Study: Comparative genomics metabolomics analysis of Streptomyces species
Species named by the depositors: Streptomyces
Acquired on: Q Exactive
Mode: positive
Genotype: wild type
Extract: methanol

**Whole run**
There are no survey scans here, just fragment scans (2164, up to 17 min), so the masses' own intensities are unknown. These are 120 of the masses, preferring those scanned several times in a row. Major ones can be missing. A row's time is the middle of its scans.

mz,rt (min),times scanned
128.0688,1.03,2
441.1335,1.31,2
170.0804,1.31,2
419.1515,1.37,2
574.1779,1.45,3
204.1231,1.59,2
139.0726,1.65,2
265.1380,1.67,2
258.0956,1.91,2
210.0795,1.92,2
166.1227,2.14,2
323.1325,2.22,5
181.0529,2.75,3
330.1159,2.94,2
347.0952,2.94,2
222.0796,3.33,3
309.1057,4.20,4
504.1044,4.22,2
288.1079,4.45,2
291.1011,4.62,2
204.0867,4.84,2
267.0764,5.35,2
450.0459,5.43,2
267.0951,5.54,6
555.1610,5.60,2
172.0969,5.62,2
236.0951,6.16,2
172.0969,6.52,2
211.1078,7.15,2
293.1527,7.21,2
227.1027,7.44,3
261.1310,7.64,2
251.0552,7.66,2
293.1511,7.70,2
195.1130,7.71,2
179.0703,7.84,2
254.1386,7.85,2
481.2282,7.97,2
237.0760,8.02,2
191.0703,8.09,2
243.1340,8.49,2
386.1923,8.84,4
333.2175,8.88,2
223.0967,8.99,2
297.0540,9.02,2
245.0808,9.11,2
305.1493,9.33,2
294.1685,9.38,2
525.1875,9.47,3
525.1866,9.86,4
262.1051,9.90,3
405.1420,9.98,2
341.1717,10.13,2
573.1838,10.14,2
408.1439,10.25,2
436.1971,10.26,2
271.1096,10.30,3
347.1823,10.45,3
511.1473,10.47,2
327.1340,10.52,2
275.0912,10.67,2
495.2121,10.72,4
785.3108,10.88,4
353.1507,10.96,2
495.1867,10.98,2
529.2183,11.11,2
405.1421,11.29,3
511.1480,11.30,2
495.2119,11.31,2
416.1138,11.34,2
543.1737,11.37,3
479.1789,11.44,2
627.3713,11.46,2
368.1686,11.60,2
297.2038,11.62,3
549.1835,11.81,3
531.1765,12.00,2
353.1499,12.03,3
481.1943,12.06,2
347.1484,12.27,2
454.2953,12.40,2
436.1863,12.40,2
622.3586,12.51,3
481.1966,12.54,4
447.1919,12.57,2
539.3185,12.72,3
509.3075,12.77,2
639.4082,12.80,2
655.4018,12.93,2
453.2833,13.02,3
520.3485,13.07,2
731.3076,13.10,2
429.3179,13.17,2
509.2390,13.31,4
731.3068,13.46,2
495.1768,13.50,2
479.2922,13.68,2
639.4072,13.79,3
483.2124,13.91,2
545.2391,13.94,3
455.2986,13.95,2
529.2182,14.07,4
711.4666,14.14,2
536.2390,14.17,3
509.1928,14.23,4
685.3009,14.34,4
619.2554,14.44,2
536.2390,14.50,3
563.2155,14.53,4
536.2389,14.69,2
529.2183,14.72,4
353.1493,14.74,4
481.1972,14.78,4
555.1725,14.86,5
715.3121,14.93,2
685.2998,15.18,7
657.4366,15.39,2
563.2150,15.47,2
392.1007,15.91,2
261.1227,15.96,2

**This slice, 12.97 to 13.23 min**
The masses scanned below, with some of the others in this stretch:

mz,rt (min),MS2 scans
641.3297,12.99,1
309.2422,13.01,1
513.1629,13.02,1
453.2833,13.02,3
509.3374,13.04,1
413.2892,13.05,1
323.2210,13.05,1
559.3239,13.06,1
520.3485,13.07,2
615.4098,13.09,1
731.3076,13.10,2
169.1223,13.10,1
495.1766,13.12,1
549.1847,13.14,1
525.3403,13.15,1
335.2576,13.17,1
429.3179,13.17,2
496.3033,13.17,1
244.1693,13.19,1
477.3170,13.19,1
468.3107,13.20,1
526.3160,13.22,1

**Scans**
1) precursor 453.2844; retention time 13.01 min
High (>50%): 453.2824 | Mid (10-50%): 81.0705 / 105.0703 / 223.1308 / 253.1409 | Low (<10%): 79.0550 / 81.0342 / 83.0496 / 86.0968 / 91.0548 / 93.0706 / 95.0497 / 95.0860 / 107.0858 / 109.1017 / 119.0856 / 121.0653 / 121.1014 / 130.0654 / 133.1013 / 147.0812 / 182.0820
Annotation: By mass alone: 133.1013 C10H13+, 130.0654 C9H8N+, 121.1014 C9H13+, 121.0653 C8H9O+, 119.0856 C9H11+, 109.1017 C8H13+, 107.0858 C8H11+, 105.0703 C8H9+, 95.0860 C7H11+, 95.0497 C6H7O+, 91.0548 C7H7+, 86.0968 C5H12N+, 83.0496 C5H7O+, 81.0705 C6H9+. Often a marker: 91.0548 (benzyl or tropylium); isomers are possible.

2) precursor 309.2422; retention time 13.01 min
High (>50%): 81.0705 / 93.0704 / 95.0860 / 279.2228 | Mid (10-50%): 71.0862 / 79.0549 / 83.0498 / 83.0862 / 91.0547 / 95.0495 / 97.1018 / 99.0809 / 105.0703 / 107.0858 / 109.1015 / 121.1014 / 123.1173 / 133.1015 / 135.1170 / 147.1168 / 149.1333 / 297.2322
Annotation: By mass alone: 149.1333 C11H17+, 147.1168 C11H15+, 135.1170 C10H15+, 133.1015 C10H13+, 123.1173 C9H15+, 121.1014 C9H13+, 109.1015 C8H13+, 107.0858 C8H11+, 105.0703 C8H9+, 99.0809 C6H11O+, 97.1018 C7H13+, 95.0860 C7H11+, 95.0495 C6H7O+, 93.0704 C7H9+, 91.0547 C7H7+, 83.0862 C6H11+, 83.0498 C5H7O+, 81.0705 C6H9+, 79.0549 C6H7+. Often a marker: 91.0547 (benzyl or tropylium); isomers are possible.

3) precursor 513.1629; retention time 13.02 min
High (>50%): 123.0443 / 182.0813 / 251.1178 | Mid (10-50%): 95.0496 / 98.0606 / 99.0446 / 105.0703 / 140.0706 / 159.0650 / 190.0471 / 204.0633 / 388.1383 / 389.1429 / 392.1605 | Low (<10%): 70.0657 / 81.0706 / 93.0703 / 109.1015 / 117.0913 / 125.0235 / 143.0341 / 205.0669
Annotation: By mass alone: 143.0341 C6H7O4+, 140.0706 C7H10NO2+, 125.0235 C6H5O3+, 123.0443 C7H7O2+, 117.0913 C6H13O2+, 109.1015 C8H13+, 105.0703 C8H9+, 99.0446 C5H7O2+, 98.0606 C5H8NO+, 95.0496 C6H7O+, 93.0703 C7H9+, 70.0657 C4H8N+.

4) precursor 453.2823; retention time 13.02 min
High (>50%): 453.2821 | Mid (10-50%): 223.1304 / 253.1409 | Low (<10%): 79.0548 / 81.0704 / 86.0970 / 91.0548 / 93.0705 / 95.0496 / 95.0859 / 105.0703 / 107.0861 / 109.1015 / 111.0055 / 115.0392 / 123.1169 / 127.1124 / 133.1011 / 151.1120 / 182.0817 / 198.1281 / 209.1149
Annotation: C23H42NaO7+; most likely C23H42O7 as [M+Na]+. No structure assigned.
Fragment ions:
  79.0548 = C6H7+
  81.0704 = C6H9+
  91.0548 = C7H7+
  93.0705 = C7H9+
  95.0496 = C6H7O+
  95.0859 = C7H11+
  105.0703 = C8H9+
  107.0861 = C8H11+
  109.1015 = C8H13+
  111.0055 = C3H4NaO3+
  133.1011 = C10H13+
  151.1120 = C10H15O+
  209.1149 = C10H18NaO3+
  223.1304 = C11H20NaO3+
  253.1409 = C12H22NaO4+
  453.2821 = C23H42NaO7+ (precursor)

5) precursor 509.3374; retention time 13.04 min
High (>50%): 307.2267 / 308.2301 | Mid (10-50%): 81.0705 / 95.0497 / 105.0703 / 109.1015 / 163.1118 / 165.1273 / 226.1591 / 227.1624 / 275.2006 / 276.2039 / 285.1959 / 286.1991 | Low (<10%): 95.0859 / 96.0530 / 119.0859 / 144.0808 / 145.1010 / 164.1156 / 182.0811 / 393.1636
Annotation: By mass alone: 163.1118 C11H15O+, 144.0808 C10H10N+, 119.0859 C9H11+, 109.1015 C8H13+, 105.0703 C8H9+, 95.0859 C7H11+, 95.0497 C6H7O+, 81.0705 C6H9+.

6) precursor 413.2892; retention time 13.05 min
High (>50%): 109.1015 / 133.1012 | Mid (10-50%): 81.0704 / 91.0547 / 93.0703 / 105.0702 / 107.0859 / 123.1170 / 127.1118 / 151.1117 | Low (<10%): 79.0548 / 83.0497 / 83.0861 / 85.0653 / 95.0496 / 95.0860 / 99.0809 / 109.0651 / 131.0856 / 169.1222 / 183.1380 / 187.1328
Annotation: Elutes with scan 4, and the two masses fit one molecule, C23H42O7, as [M+Na]+ there and [M+H-H2O]+ here. From this scan alone: Ranked ion formulas (unconfirmed): C23H41O6+, score 0.65. If right, neutral C23H40O6, [M+H]+. Assuming C23H41O6+: peaks explained: 187.1328 C10H19O3+, 183.1380 C11H19O2+, 169.1222 C10H17O2+, 151.1117 C10H15O+, 133.1012 C10H13+, 127.1118 C8H15O+, 123.1170 C9H15+, 109.1015 C8H13+, 109.0651 C7H9O+, 107.0859 C8H11+, 105.0702 C8H9+, 93.0703 C7H9+, 91.0547 C7H7+, 85.0653 C5H9O+, 83.0497 C5H7O+, 81.0704 C6H9+, 79.0548 C6H7+. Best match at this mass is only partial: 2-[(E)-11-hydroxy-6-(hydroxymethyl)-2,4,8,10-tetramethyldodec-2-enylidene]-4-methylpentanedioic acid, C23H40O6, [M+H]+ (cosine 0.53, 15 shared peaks).

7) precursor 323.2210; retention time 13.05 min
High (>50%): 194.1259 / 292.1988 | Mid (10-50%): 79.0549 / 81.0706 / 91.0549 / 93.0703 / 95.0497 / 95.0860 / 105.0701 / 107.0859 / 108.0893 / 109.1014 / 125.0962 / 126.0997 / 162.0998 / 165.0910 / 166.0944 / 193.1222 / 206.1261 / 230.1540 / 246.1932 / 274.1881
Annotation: By mass alone: 125.0962 C8H13O+, 109.1014 C8H13+, 107.0859 C8H11+, 105.0701 C8H9+, 95.0860 C7H11+, 95.0497 C6H7O+, 93.0703 C7H9+, 91.0549 C7H7+, 79.0549 C6H7+.

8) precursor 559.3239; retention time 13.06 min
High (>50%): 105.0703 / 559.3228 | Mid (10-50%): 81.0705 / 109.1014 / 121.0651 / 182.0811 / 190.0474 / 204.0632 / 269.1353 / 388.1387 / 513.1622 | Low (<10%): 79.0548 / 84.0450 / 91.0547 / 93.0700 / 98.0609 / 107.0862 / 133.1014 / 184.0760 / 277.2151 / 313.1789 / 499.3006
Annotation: Best ion formula, uncertain: C30H48NaO8+.
Candidates for C30H48O8 [M+Na]+, with the chance of each:
  Pladienolide B, CCC(O)C(C)C1OC1CC(C)C=CC=C(C)C1OC(=O)CC(O)CCC(C)(O)C(OC(C)=O)C=CC1C, p=14%
  CCC(O)C(C)C1OC1CC(C)(O)C=CC=C(C)C1OC(=O)CC(O)CCC(C)C(OC(C)=O)C=CC1C, p=6%
  CC(=O)OC1C=CC(C)C(C(C)=CC=CC(C)CC=CC(C)C(O)C(C)O)OC(=O)CC(O)CCC1(C)O, p=4%
  something else, p=76%
Fragment ions:
  79.0548 = C6H7+
  81.0705 = C6H9+
  91.0547 = C7H7+
  93.0700 = C7H9+
  105.0703 = C8H9+
  107.0862 = C8H11+
  109.1014 = C8H13+
  121.0651 = C8H9O+
  133.1014 = C10H13+
  277.2151 = C16H30NaO2+
  313.1789 = C18H26NaO3+
  559.3228 = C30H48NaO8+ (precursor)

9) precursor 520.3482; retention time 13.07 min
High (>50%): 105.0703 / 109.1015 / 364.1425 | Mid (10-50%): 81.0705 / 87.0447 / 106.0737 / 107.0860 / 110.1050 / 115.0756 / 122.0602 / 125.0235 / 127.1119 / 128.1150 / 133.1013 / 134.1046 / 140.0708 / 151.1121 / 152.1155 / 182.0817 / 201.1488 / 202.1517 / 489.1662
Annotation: By mass alone: 151.1121 C10H15O+, 140.0708 C7H10NO2+, 133.1013 C10H13+, 127.1119 C8H15O+, 125.0235 C6H5O3+, 122.0602 C7H8NO+, 115.0756 C6H11O2+, 109.1015 C8H13+, 107.0860 C8H11+, 105.0703 C8H9+, 87.0447 C4H7O2+, 81.0705 C6H9+.

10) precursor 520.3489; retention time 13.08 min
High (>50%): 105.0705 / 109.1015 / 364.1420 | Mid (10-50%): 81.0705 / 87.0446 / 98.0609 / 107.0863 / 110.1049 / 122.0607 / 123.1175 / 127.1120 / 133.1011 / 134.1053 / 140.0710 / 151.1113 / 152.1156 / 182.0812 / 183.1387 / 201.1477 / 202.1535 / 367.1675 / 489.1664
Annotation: By mass alone: 140.0710 C7H10NO2+, 133.1011 C10H13+, 127.1120 C8H15O+, 123.1175 C9H15+, 122.0607 C7H8NO+, 109.1015 C8H13+, 105.0705 C8H9+, 87.0446 C4H7O2+, 81.0705 C6H9+.

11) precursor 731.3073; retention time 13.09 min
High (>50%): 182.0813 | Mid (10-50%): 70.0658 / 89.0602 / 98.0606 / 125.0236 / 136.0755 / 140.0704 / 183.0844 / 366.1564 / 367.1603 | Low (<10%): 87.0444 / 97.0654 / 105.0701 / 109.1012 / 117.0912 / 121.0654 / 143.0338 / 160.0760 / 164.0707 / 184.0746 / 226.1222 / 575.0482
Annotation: By mass alone: 125.0236 C6H5O3+, 117.0912 C6H13O2+, 105.0701 C8H9+, 98.0606 C5H8NO+, 97.0654 C6H9O+, 89.0602 C4H9O2+, 70.0658 C4H8N+. Often a marker: 89.0602 (polyethylene glycol unit), 70.0658 (proline immonium); isomers are possible.

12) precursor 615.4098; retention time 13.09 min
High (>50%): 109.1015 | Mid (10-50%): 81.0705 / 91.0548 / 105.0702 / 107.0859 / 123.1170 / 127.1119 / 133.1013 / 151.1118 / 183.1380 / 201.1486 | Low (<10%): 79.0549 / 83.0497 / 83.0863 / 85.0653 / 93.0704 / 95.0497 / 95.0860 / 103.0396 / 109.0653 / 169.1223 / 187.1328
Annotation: Ranked ion formulas (unconfirmed): C33H59O10+, score 0.71. If right, neutral C33H58O10, [M+H]+. Assuming C33H59O10+: assigned ions: 201.1486 C11H21O3+, 187.1328 C10H19O3+, 183.1380 C11H19O2+, 169.1223 C10H17O2+, 151.1118 C10H15O+, 133.1013 C10H13+, 127.1119 C8H15O+, 123.1170 C9H15+, 109.1015 C8H13+, 107.0859 C8H11+, 105.0702 C8H9+, 95.0497 C6H7O+, 93.0704 C7H9+, 91.0548 C7H7+, 83.0497 C5H7O+, 81.0705 C6H9+, 79.0549 C6H7+.

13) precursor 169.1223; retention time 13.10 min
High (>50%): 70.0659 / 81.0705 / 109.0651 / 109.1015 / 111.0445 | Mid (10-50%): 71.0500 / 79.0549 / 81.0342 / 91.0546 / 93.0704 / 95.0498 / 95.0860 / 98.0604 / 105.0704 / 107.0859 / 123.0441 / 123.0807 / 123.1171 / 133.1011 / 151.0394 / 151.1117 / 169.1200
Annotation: Losses from the precursor: 2 H2O to 133.1011, CH2O2 to 123.1171, C2H6O to 123.0807, C2H4O2 to 109.1015. By mass alone: 151.1117 C10H15O+, 123.1171 C9H15+, 123.0807 C8H11O+, 111.0445 C6H7O2+, 109.1015 C8H13+, 109.0651 C7H9O+, 107.0859 C8H11+, 98.0604 C5H8NO+, 95.0860 C7H11+, 95.0498 C6H7O+, 93.0704 C7H9+, 81.0705 C6H9+, 79.0549 C6H7+.

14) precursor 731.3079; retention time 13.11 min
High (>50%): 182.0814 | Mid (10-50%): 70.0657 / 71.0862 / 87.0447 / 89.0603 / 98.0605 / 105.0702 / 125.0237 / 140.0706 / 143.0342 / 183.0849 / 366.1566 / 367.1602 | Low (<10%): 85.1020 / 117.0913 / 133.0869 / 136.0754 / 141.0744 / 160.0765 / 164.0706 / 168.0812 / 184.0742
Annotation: By mass alone: 143.0342 C6H7O4+, 140.0706 C7H10NO2+, 125.0237 C6H5O3+, 117.0913 C6H13O2+, 105.0702 C8H9+, 98.0605 C5H8NO+, 89.0603 C4H9O2+, 87.0447 C4H7O2+, 70.0657 C4H8N+. Often a marker: 89.0603 (polyethylene glycol unit); isomers are possible.

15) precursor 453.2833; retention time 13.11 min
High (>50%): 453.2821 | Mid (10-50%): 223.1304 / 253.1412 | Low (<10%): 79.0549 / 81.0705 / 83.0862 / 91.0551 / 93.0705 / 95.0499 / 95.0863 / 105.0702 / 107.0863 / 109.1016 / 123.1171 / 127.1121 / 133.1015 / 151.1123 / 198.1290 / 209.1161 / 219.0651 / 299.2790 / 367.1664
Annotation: C23H42NaO7+; most likely C23H42O7 as [M+Na]+. No structure assigned.
Fragment ions:
  79.0549 = C6H7+
  81.0705 = C6H9+
  83.0862 = C6H11+
  91.0551 = C7H7+
  93.0705 = C7H9+
  95.0499 = C6H7O+
  95.0863 = C7H11+
  105.0702 = C8H9+
  107.0863 = C8H11+
  109.1016 = C8H13+
  123.1171 = C9H15+
  127.1121 = C8H15O+
  133.1015 = C10H13+
  151.1123 = C10H15O+
  209.1161 = C10H18NaO3+
  223.1304 = C11H20NaO3+
  253.1412 = C12H22NaO4+
  453.2821 = C23H42NaO7+ (precursor)

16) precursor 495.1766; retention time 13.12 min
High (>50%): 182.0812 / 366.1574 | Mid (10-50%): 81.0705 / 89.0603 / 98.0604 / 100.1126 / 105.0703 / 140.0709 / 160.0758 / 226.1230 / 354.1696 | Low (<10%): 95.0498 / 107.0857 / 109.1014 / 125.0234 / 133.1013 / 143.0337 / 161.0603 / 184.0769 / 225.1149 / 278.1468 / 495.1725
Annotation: By mass alone: 160.0758 C10H10NO+, 140.0709 C7H10NO2+, 133.1013 C10H13+, 125.0234 C6H5O3+, 109.1014 C8H13+, 107.0857 C8H11+, 105.0703 C8H9+, 100.1126 C6H14N+, 98.0604 C5H8NO+, 95.0498 C6H7O+, 89.0603 C4H9O2+, 81.0705 C6H9+.

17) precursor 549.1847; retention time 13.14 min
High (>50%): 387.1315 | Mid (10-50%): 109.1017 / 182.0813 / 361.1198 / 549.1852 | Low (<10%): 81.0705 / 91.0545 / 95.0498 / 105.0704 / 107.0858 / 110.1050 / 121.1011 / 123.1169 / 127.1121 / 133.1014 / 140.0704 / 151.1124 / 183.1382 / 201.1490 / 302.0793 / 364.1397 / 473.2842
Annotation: By mass alone: 133.1014 C10H13+, 127.1121 C8H15O+, 109.1017 C8H13+, 105.0704 C8H9+, 81.0705 C6H9+. Ranked ion formulas (unconfirmed): C27H30N2NaO9+, score 0.20.

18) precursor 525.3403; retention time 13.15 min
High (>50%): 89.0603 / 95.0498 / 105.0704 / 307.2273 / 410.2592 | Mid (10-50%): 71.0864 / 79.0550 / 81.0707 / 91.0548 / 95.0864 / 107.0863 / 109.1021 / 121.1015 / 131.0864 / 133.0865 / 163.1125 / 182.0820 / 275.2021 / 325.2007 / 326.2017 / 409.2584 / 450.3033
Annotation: By mass alone: 163.1125 C11H15O+, 133.0865 C6H13O3+, 121.1015 C9H13+, 107.0863 C8H11+, 105.0704 C8H9+, 95.0498 C6H7O+, 91.0548 C7H7+, 89.0603 C4H9O2+. Often a marker: 133.0865 (polyethylene glycol unit), 91.0548 (benzyl or tropylium), 89.0603 (polyethylene glycol unit); isomers are possible.

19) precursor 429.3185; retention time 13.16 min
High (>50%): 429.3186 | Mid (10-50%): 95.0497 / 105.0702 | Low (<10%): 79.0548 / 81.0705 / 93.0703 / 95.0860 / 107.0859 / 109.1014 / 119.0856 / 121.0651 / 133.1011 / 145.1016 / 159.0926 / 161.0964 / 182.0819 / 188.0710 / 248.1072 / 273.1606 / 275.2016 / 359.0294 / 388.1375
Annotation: Reads as siloxane background ion. This scan alone may not settle the call.

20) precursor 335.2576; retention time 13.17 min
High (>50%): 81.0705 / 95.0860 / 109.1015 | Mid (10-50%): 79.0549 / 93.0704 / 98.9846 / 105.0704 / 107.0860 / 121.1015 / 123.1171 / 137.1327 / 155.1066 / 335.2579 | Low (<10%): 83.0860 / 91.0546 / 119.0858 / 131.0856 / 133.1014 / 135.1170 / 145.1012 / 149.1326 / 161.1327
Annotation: Tentatively the lipid MG 18:3 (C21H36O4, [M+H-H2O]+).
Fragment ions:
  79.0549 = C6H7+
  81.0705 = C6H9+
  83.0860 = C6H11+
  91.0546 = C7H7+
  93.0704 = C7H9+
  95.0860 = C7H11+
  105.0704 = C8H9+
  107.0860 = C8H11+
  109.1015 = C8H13+
  119.0858 = C9H11+
  121.1015 = C9H13+
  123.1171 = C9H15+
  131.0856 = C10H11+
  133.1014 = C10H13+
  135.1170 = C10H15+
  137.1327 = C10H17+ (C11H18O3 lost)
  145.1012 = C11H13+ (C10H22O3 lost)
  149.1326 = C11H17+ (C10H18O3 lost)
  155.1066 = C9H15O2+ (C12H20O lost)
  161.1327 = C12H17+ (C9H18O3 lost)
  335.2579 = C21H35O3+ (precursor)

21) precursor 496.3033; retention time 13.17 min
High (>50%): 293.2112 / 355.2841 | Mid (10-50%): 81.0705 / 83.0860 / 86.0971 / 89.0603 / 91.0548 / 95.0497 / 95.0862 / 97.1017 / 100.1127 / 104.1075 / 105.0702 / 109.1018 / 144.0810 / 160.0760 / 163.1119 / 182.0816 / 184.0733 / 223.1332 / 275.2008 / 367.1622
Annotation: Best ion formula, uncertain: C23H47NO8P+.
Fragment ions:
  81.0705 = C6H9+
  83.0860 = C6H11+
  86.0971 = C5H12N+
  89.0603 = C4H9O2+
  91.0548 = C7H7+
  95.0497 = C6H7O+
  95.0862 = C7H11+
  97.1017 = C7H13+
  100.1127 = C6H14N+
  104.1075 = C5H14NO+
  105.0702 = C8H9+
  109.1018 = C8H13+
  144.0810 = C10H10N+
  160.0760 = C10H10NO+
  163.1119 = C11H15O+
  182.0816 = C9H12NO3+
  184.0733 = C5H15NO4P+
  223.1332 = C13H19O3+

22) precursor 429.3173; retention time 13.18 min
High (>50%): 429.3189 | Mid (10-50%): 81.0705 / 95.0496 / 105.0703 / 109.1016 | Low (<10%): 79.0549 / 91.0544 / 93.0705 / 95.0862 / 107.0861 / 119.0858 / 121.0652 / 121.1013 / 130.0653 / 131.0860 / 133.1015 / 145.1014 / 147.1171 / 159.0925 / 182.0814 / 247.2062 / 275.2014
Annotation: Reads as siloxane background ion. This scan alone may not settle the call.

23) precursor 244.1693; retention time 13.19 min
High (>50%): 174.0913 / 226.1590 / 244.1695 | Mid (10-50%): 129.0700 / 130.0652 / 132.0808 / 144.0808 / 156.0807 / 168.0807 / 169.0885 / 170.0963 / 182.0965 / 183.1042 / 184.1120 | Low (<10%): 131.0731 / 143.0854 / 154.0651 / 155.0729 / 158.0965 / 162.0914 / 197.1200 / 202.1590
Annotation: C16H22NO+; most likely C16H21NO as [M+H]+. No structure assigned.
Fragment ions:
  129.0700 = C10H9+ (C6H13NO lost)
  130.0652 = C9H8N+ (C7H14O lost)
  132.0808 = C9H10N+ (C7H12O lost)
  143.0854 = C11H11+ (C5H11NO lost)
  144.0808 = C10H10N+ (C6H12O lost)
  156.0807 = C11H10N+ (C5H12O lost)
  158.0965 = C11H12N+ (C5H10O lost)
  162.0914 = C10H12NO+ (C6H10 lost)
  169.0885 = C12H11N+•
  170.0963 = C12H12N+ (C4H10O lost)
  174.0913 = C11H12NO+ (C5H10 lost)
  182.0965 = C13H12N+
  183.1042 = C13H13N+•
  184.1120 = C13H14N+ (C3H8O lost)
  202.1590 = C14H20N+ (C2H2O lost)
  226.1590 = C16H20N+ (H2O lost)
  244.1695 = C16H22NO+ (precursor)

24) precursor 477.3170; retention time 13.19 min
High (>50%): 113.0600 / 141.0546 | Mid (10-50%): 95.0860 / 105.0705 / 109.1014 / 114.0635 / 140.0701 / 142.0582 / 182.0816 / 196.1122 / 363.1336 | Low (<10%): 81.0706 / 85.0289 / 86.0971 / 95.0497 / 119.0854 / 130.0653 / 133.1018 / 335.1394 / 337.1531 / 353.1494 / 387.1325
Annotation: By mass alone: 141.0546 C7H9O3+, 133.1018 C10H13+, 130.0653 C9H8N+, 119.0854 C9H11+, 113.0600 C6H9O2+, 109.1014 C8H13+, 105.0705 C8H9+, 95.0860 C7H11+, 95.0497 C6H7O+, 86.0971 C5H12N+, 85.0289 C4H5O2+.

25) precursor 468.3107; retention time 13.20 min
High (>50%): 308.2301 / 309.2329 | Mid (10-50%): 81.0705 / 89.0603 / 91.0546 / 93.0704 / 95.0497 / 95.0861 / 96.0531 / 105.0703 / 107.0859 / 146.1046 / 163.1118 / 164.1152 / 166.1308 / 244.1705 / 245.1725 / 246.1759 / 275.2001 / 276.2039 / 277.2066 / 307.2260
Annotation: By mass alone: 163.1118 C11H15O+, 107.0859 C8H11+, 105.0703 C8H9+, 95.0861 C7H11+, 95.0497 C6H7O+, 93.0704 C7H9+, 91.0546 C7H7+, 89.0603 C4H9O2+, 81.0705 C6H9+. Often a marker: 91.0546 (benzyl or tropylium); isomers are possible.

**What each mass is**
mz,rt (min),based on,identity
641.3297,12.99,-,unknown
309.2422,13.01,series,"probably an ethoxylated polymer, in a series with steps of C2H4O"
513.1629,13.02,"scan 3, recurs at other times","unknown (perhaps background, or a peak's tail)"
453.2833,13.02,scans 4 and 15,probably C23H42O7 [M+Na]+
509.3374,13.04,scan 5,unknown
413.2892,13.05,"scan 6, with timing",probably [M+H-H2O]+ of the molecule that gives 453.2833 (C23H42O7)
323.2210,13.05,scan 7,unknown
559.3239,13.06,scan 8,tentatively C30H48NaO8+
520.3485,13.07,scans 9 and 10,unknown
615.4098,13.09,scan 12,unknown
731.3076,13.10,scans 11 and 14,unknown
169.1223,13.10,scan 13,unknown
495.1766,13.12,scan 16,unknown
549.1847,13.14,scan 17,unknown
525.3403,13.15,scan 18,unknown
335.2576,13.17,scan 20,"tentatively MG 18:3, C21H36O4 [M+H-H2O]+"
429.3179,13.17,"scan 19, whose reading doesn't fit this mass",unknown
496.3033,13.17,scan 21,tentatively C23H47NO8P+
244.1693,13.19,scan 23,probably C16H21NO [M+H]+
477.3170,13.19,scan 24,unknown
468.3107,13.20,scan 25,unknown
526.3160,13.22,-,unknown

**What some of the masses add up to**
- At 13.02 min, 2 masses probably come from one molecule, C23H42O7: 453.2833 [M+Na]+ and 413.2892 [M+H-H2O]+.